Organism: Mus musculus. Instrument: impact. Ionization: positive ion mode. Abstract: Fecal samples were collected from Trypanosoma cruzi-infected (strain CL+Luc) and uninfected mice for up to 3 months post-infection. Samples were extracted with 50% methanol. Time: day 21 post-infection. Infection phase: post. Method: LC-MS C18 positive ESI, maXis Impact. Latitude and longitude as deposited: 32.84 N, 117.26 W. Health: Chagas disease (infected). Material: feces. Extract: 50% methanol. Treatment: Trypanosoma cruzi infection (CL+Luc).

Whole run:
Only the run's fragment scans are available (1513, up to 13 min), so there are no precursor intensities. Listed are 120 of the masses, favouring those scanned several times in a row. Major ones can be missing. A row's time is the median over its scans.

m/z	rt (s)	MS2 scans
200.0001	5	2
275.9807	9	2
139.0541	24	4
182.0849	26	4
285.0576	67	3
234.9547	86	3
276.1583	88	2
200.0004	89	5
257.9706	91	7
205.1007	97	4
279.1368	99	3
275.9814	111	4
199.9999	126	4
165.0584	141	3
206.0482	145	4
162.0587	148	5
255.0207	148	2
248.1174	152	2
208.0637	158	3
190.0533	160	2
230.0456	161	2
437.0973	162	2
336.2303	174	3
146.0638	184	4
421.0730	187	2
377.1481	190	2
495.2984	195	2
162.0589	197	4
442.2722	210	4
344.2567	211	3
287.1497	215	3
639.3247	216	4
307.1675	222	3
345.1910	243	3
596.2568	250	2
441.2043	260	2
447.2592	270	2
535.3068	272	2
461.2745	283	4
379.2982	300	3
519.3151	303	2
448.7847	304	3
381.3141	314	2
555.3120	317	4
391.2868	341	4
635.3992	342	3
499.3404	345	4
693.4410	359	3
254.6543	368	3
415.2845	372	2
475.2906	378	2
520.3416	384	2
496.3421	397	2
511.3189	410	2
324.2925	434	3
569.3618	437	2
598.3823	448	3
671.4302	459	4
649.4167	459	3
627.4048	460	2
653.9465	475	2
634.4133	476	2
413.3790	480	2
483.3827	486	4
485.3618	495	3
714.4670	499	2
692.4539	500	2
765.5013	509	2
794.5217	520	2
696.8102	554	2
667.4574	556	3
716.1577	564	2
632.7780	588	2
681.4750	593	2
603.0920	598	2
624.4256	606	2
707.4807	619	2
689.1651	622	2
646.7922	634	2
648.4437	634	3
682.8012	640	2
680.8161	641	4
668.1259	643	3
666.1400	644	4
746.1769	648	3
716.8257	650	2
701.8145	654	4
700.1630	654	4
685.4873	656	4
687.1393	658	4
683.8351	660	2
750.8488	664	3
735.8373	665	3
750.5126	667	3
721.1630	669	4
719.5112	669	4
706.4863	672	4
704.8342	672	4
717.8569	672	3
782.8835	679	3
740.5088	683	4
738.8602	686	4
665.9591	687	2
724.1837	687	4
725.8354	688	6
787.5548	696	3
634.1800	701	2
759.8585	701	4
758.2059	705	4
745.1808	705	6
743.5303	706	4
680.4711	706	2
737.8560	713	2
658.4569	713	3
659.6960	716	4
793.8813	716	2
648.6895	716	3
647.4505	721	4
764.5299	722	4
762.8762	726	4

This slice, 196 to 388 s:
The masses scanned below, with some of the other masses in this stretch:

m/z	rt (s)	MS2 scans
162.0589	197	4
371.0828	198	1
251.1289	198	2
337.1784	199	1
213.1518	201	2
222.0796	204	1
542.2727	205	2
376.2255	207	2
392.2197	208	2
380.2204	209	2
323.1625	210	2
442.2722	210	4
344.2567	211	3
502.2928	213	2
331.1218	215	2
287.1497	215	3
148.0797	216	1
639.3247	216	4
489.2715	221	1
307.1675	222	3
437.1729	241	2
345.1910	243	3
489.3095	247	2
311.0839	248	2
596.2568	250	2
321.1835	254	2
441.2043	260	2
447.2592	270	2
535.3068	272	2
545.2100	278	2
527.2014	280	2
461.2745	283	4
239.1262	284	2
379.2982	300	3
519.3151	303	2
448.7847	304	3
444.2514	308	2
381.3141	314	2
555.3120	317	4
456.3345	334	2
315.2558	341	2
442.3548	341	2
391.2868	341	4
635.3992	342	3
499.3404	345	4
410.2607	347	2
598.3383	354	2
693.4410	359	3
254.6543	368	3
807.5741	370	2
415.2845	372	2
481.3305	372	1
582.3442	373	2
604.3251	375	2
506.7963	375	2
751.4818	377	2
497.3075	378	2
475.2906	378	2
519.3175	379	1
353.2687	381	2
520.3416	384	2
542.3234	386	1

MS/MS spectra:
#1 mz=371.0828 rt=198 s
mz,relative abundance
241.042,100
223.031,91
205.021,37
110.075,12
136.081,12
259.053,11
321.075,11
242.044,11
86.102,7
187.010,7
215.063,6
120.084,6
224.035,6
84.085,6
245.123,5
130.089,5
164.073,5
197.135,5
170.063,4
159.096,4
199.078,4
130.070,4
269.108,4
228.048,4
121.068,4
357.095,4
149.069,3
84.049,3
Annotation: Likely metal adduct ion. This scan alone may not settle the call. (p = 0.71)

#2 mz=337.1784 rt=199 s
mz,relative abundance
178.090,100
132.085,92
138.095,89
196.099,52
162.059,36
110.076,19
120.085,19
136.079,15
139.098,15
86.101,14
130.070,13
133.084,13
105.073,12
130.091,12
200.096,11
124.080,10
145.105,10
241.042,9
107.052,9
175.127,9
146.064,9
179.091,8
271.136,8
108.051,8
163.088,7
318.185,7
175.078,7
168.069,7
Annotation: Ion formula probably C15H26N2NaO5+. Another ion of the same compound would help confirm this. Some main peaks are unassigned, so the spectrum may be mixed.

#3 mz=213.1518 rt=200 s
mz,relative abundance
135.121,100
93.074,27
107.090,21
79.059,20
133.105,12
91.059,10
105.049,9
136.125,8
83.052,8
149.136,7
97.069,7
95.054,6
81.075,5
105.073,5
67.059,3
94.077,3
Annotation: Ion formula probably C12H21O3+. This scan alone may not settle the call. Some main peaks are unassigned, so the spectrum may be mixed.

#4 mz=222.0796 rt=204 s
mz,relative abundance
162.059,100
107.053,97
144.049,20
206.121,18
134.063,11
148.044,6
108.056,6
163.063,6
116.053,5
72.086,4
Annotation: Ion C8H16NO4S+, likely [M+H]+ of C8H15NO4S; structure open. (p = 0.79).
Annotated peaks: 107.053 C4H11OS+ loss of C4H5NO3; 116.053 C5H10NS+ loss of C3H6O4; 134.063 C5H12NOS+ loss of C3H4O3; 144.049 C6H10NOS+ loss of C2H6O3; 148.044 C5H10NO2S+ loss of C3H6O2; 162.059 C6H12NO2S+ loss of C2H4O2

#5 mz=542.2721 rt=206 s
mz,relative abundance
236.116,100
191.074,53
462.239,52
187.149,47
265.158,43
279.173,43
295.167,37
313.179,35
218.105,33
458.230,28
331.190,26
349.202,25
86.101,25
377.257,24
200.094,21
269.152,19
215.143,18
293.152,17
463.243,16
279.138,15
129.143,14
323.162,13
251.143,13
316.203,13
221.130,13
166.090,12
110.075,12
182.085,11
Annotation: Ion C25H40N3O10+, likely [M+H]+ of C25H39N3O10; structure open. (p = 0.89). Likely class: Carboxylic acids and derivatives.
Ranked candidates for C25H39N3O10 [M+H]+: CC(C)CC(NC(=O)C(NCC(=O)C(O)C(O)C(O)CO)C(C)O)C(=O)NC(Cc1ccccc1)C(=O)O (in silico) (0.15); CCC(C)C(NC(=O)C(NCC(=O)C(O)C(O)C(O)CO)C(C)O)C(=O)NC(Cc1ccccc1)C(=O)O (in silico) (0.03); something else (0.82)
Annotated peaks: 187.149 C14H19+; 200.094 C9H14NO4+; 218.105 C9H16NO5+; 221.130 C12H17N2O2+; 269.152 C13H21N2O4+; 279.138 C19H19O2+; 279.173 C15H23N2O3+; 293.152 C15H21N2O4+; 295.167 C15H23N2O4+; 316.203 C18H26N3O2+; 323.162 C16H23N2O5+; 377.257 C19H37O7+ loss of C6H3N3O3; 458.230 C24H32N3O6+

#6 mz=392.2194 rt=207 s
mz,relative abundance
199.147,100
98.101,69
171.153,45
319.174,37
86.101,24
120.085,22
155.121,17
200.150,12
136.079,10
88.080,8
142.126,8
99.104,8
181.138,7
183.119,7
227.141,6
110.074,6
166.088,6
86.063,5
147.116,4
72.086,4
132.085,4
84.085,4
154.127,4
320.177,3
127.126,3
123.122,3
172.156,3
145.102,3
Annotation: Ion formula probably C20H30N3O5+. This scan alone may not settle the call. Some main peaks are unassigned, so the spectrum may be mixed.

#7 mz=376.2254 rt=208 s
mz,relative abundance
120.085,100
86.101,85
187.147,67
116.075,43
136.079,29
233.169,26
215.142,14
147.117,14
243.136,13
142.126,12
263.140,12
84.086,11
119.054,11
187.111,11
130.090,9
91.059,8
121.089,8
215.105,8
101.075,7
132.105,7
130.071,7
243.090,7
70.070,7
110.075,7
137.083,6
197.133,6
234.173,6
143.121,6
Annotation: Composition C20H30N3O4+; not identified further. Some main peaks are unassigned, so the spectrum may be mixed.

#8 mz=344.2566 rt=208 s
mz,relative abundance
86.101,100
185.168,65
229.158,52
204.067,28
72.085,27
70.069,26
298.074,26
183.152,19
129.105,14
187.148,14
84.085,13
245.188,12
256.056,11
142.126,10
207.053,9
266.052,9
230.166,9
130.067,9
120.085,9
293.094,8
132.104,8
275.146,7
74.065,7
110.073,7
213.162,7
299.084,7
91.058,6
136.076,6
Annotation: Ion formula probably C17H34N3O4+. This scan alone may not settle the call. Some main peaks are unassigned, so the spectrum may be mixed.

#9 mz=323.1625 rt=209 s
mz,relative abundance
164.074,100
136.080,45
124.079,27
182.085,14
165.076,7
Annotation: Ion formula probably C16H23N2O5+. Some main peaks are unassigned, so the spectrum may be mixed.

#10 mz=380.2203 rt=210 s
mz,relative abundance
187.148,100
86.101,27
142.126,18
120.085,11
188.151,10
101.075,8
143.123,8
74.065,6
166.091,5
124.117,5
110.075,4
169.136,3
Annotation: [M+H]+ of C19H29N3O5; a weak lead is Thr-Ile-Phe, CCC(C)C(NC(=O)C(N)C(C)O)C(=O)NC(Cc1ccccc1)C(=O)O or something close to it. (p = 0.52). Likely class: Polypeptides. This scan alone may not settle the call.
Ranked candidates for C19H29N3O5 [M+H]+: Thr-Ile-Phe, CCC(C)C(NC(=O)C(N)C(C)O)C(=O)NC(Cc1ccccc1)C(=O)O (0.07); Ile-Thr-Phe, CCC(C)C(N)C(=O)NC(C(=O)NC(Cc1ccccc1)C(=O)O)C(C)O (0.04); Leu-Thr-Phe, CC(C)CC(N)C(=O)NC(C(=O)NC(Cc1ccccc1)C(=O)O)C(C)O (0.04); Thr-Leu-Phe, CC(C)CC(NC(=O)C(N)C(C)O)C(=O)NC(Cc1ccccc1)C(=O)O (0.03); something else (0.82)
Annotated peaks: 187.148 C14H19+ loss of C5H11N3O5

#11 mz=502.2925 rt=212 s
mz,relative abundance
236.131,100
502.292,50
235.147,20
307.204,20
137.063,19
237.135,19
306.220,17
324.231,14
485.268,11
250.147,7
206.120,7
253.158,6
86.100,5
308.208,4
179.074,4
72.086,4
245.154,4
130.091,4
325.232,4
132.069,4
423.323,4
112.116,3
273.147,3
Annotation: Ion formula probably C27H40N3O6+. (p = 0.60).
Ranked candidates for C27H39N3O6 [M+H]+: COc1cc(CCC(=O)NCCCN(CCCCN)C(=O)CCc2ccc(O)c(OC)c2)ccc1O (in silico) (0.09); COc1cc(CCC(=O)NCCCCNCCCNC(=O)CCc2ccc(O)c(OC)c2)ccc1O (in silico) (0.04); something else (0.87)
Annotated peaks: 206.120 C12H16NO2+; 235.147 C13H19N2O2+; 236.131 C13H18NO3+; 245.154 C16H21O2+; 250.147 C14H20NO3+; 253.158 C13H21N2O3+; 306.220 C17H28N3O2+ loss of C10H12O4; 307.204 C17H27N2O3+ loss of C10H13NO3; 324.231 C17H30N3O3+ loss of C10H10O3; 485.268 C27H37N2O6+ loss of NH3; 502.292 C27H40N3O6+ (precursor)

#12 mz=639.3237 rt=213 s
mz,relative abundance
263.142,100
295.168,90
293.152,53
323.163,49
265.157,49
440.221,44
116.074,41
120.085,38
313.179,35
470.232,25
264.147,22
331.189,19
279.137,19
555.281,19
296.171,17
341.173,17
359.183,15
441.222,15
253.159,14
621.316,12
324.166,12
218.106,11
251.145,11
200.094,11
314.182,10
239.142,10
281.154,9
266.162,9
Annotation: Ion formula probably C30H47N4O11+. (p = 0.64).
Ranked candidates for C30H46N4O11 [M+H]+: CC(C)CC(NC(=O)C(NCC(=O)C(O)C(O)C(O)CO)C(C)O)C(=O)NC(Cc1ccccc1)C(=O)N1CCCC1C(=O)O (in silico) (0.14); something else (0.86)
Annotated peaks: 200.094 C9H14NO4+; 239.142 C12H19N2O3+; 251.145 C18H19O+; 253.159 C18H21O+; 263.142 C14H19N2O3+; 265.157 C14H21N2O3+; 293.152 C15H21N2O4+; 295.168 C15H23N2O4+; 323.163 C16H23N2O5+; 331.189 C15H27N2O6+; 341.173 C16H25N2O6+; 359.183 C16H27N2O7+; 621.316 C30H45N4O10+ loss of H2O

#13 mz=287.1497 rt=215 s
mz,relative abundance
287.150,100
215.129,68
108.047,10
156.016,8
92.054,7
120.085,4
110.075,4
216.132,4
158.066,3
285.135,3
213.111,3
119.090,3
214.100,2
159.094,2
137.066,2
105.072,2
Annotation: Ion C12H24NaO6+, likely [M+Na]+ of C12H24O6; structure open. (p = 0.84). Likely class: Carboxylic acids and derivatives. This scan alone may not settle the call.
Ranked candidates for C12H24O6 [M+Na]+: 3-[2-[2-(2-propoxyethoxy)ethoxy]ethoxy]propanoic acid, CCCOCCOCCOCCOCCC(=O)O (0.39); something else (0.61)

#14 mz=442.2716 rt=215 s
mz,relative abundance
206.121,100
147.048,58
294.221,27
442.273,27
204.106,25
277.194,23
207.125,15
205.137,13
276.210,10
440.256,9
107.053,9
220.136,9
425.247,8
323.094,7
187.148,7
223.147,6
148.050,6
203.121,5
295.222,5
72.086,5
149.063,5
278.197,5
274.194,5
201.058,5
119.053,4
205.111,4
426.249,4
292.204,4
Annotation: Ion formula probably C25H36N3O4+. This scan alone may not settle the call. Some main peaks are unassigned, so the spectrum may be mixed.

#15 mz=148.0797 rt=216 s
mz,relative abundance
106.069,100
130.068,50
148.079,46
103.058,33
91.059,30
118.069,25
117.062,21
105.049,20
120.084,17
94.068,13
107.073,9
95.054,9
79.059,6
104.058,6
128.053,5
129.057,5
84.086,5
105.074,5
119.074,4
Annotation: Ion C6H14NOS+, likely [M+H]+ of C6H13NOS; structure open. This scan alone may not settle the call. (p = 0.76).
Annotated peaks: 91.059 C4H11S+ loss of C2H3NO; 103.058 C5H11S+ loss of CH3NO; 105.074 C5H13S+ loss of HNCO; 106.069 C4H12NS+ loss of C2H2O; 118.069 C5H12NS+ loss of CH2O; 120.084 C5H14NS+ loss of CO; 130.068 C6H12NS+ loss of H2O; 148.079 C6H14NOS+ (precursor)

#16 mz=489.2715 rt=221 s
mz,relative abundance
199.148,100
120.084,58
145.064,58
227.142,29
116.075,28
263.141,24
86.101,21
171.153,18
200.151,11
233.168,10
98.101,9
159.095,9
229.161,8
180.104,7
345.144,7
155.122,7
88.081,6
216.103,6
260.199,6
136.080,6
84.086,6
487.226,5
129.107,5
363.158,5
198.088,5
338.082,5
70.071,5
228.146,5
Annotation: Ion formula probably C25H37N4O6+. (p = 0.64).
Annotated peaks: 180.104 C10H14NO2+; 198.088 C8H12N3O3+; 199.148 C15H19+; 216.103 C13H14NO2+; 227.142 C11H19N2O3+; 229.161 C16H21O+; 260.199 C12H26N3O3+; 263.141 C14H19N2O3+; 345.144 C18H21N2O5+ loss of C7H16N2O

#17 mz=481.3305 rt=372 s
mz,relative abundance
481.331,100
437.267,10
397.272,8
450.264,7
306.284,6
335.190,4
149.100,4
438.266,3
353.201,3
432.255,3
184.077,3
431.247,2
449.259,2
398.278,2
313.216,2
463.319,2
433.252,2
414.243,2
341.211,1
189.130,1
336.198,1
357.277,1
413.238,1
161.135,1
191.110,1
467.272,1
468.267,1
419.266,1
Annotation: Precursor loses H2O to 463.319.

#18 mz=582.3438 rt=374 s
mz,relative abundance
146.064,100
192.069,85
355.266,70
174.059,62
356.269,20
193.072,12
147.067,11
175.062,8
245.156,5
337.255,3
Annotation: Composition C34H48NO7+; not identified further. This scan alone may not settle the call. Some main peaks are unassigned, so the spectrum may be mixed.

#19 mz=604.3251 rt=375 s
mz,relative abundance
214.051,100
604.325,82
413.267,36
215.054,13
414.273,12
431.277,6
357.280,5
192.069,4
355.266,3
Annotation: Ion formula probably C34H47NNaO7+. (p = 0.64).
Ranked candidates for C34H47NO7 [M+Na]+: CC(CCC(=O)O)C1CCC2C3C(O)CC4CC(OC(=O)CC5C(=O)Nc6ccccc65)CCC4(C)C3CC(O)C12C (in silico) (0.23); something else (0.77)

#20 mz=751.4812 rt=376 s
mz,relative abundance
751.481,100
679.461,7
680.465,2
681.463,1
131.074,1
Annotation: Ion formula probably C36H72NaO14+. Another ion of the same compound would help confirm this. (p = 0.51)

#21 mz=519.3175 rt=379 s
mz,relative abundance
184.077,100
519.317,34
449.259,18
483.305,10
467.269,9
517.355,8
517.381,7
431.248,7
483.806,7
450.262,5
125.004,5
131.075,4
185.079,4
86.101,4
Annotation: Ion formula probably C25H48N2O7P+. Another ion of the same compound would help confirm this. (p = 0.68).
Annotated peaks: 184.077 C12H10NO+; 431.248 C24H36N2O3P+; 449.259 C24H38N2O4P+; 467.269 C24H40N2O5P+; 483.305 C25H44N2O5P+ loss of 2 H2O; 519.317 C25H48N2O7P+ (precursor)

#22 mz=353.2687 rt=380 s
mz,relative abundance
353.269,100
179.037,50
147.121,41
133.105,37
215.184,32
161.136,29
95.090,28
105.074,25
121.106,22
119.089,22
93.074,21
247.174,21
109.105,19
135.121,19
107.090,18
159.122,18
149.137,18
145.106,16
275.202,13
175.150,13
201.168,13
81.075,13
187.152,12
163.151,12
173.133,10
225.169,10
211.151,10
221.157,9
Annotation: Ion formula probably C21H37O4+. This scan alone may not settle the call. Some main peaks are unassigned, so the spectrum may be mixed.

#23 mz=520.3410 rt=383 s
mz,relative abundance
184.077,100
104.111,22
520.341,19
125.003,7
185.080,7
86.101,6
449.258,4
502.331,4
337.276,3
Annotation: Lipid LPC 18:2 (C26H50NO7P, [M+H]+), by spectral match. Belongs to lysophosphatidylcholine.
Annotated peaks: 184.077 C12H10NO+; 502.331 C26H49NO6P+ loss of H2O; 520.341 C26H51NO7P+ (precursor)

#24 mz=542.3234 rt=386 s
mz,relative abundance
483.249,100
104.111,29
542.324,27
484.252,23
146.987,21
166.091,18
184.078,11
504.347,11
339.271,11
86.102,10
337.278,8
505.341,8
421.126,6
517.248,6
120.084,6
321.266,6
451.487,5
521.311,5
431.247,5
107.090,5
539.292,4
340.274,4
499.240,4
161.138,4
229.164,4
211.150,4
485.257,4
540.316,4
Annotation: Elutes with scan 23, and together they fit one molecule, C26H50NO7P, as [M+H]+ there and [M+Na]+ here. A weak lead: LPC 18:2, C26H50NO7P, [M+Na]+. (p = 0.56).
Annotated peaks: 184.078 C12H10NO+; 211.150 C16H19+; 337.278 C21H37O3+; 483.249 C23H41NaO7P+ loss of C3H9N; 542.324 C26H50NNaO7P+ (precursor)

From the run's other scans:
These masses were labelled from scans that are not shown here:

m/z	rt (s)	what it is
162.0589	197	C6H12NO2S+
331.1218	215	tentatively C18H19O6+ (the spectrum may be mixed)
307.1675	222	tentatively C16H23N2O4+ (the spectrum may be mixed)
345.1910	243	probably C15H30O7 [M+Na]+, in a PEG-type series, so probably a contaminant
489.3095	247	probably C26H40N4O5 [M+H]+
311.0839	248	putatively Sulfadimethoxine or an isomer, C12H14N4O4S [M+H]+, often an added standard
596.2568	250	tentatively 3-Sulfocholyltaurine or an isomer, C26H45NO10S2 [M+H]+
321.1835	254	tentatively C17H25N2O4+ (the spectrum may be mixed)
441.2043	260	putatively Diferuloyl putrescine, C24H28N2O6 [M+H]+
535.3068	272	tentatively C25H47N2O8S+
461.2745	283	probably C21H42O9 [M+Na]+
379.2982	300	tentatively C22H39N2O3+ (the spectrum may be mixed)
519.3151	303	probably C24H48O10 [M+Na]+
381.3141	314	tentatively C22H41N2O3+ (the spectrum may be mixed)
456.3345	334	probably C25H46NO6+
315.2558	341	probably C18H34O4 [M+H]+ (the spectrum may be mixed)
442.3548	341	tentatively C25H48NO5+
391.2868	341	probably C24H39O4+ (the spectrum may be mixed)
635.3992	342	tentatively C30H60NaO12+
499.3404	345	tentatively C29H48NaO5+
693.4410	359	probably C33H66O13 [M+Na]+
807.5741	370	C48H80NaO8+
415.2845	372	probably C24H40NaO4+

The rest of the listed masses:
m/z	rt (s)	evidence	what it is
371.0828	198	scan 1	probably a metal adduct ion
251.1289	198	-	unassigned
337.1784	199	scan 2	tentatively C15H26N2NaO5+ (the spectrum may be mixed)
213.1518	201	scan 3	tentatively C12H21O3+ (the spectrum may be mixed)
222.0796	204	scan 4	probably C8H15NO4S [M+H]+
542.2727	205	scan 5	probably C25H39N3O10 [M+H]+
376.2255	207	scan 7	probably C20H30N3O4+ (the spectrum may be mixed)
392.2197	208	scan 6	tentatively C20H30N3O5+ (the spectrum may be mixed)
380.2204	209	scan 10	tentatively Thr-Ile-Phe or an isomer, C19H29N3O5 [M+H]+
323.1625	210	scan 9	tentatively C16H23N2O5+ (the spectrum may be mixed)
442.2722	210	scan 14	tentatively C25H36N3O4+ (the spectrum may be mixed)
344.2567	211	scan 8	tentatively C17H34N3O4+ (the spectrum may be mixed)
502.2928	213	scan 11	tentatively C27H40N3O6+
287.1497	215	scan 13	probably C12H24O6 [M+Na]+
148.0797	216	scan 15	probably C6H13NOS [M+H]+
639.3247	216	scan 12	tentatively C30H47N4O11+
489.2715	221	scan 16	tentatively C25H37N4O6+
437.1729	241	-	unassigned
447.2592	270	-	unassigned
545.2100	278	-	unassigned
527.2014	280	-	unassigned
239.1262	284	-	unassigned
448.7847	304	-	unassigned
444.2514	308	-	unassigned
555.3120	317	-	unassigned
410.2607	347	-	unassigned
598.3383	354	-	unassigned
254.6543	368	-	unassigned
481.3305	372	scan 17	unassigned
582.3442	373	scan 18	probably C34H48NO7+ (the spectrum may be mixed)
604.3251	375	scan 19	tentatively C34H47NNaO7+
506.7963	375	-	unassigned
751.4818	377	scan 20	tentatively C36H72NaO14+
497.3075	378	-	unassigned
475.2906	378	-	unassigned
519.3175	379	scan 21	tentatively C25H48N2O7P+
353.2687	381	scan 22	tentatively C21H37O4+ (the spectrum may be mixed)
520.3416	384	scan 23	putatively LPC 18:2, C26H50NO7P [M+H]+
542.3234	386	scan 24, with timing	probably [M+Na]+ of the molecule that gives 520.3416 (putatively LPC 18:2)

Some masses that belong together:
- At 384 s, 2 masses probably come from one molecule, putatively LPC 18:2 (C26H50NO7P): 520.3416 [M+H]+ and 542.3234 [M+Na]+.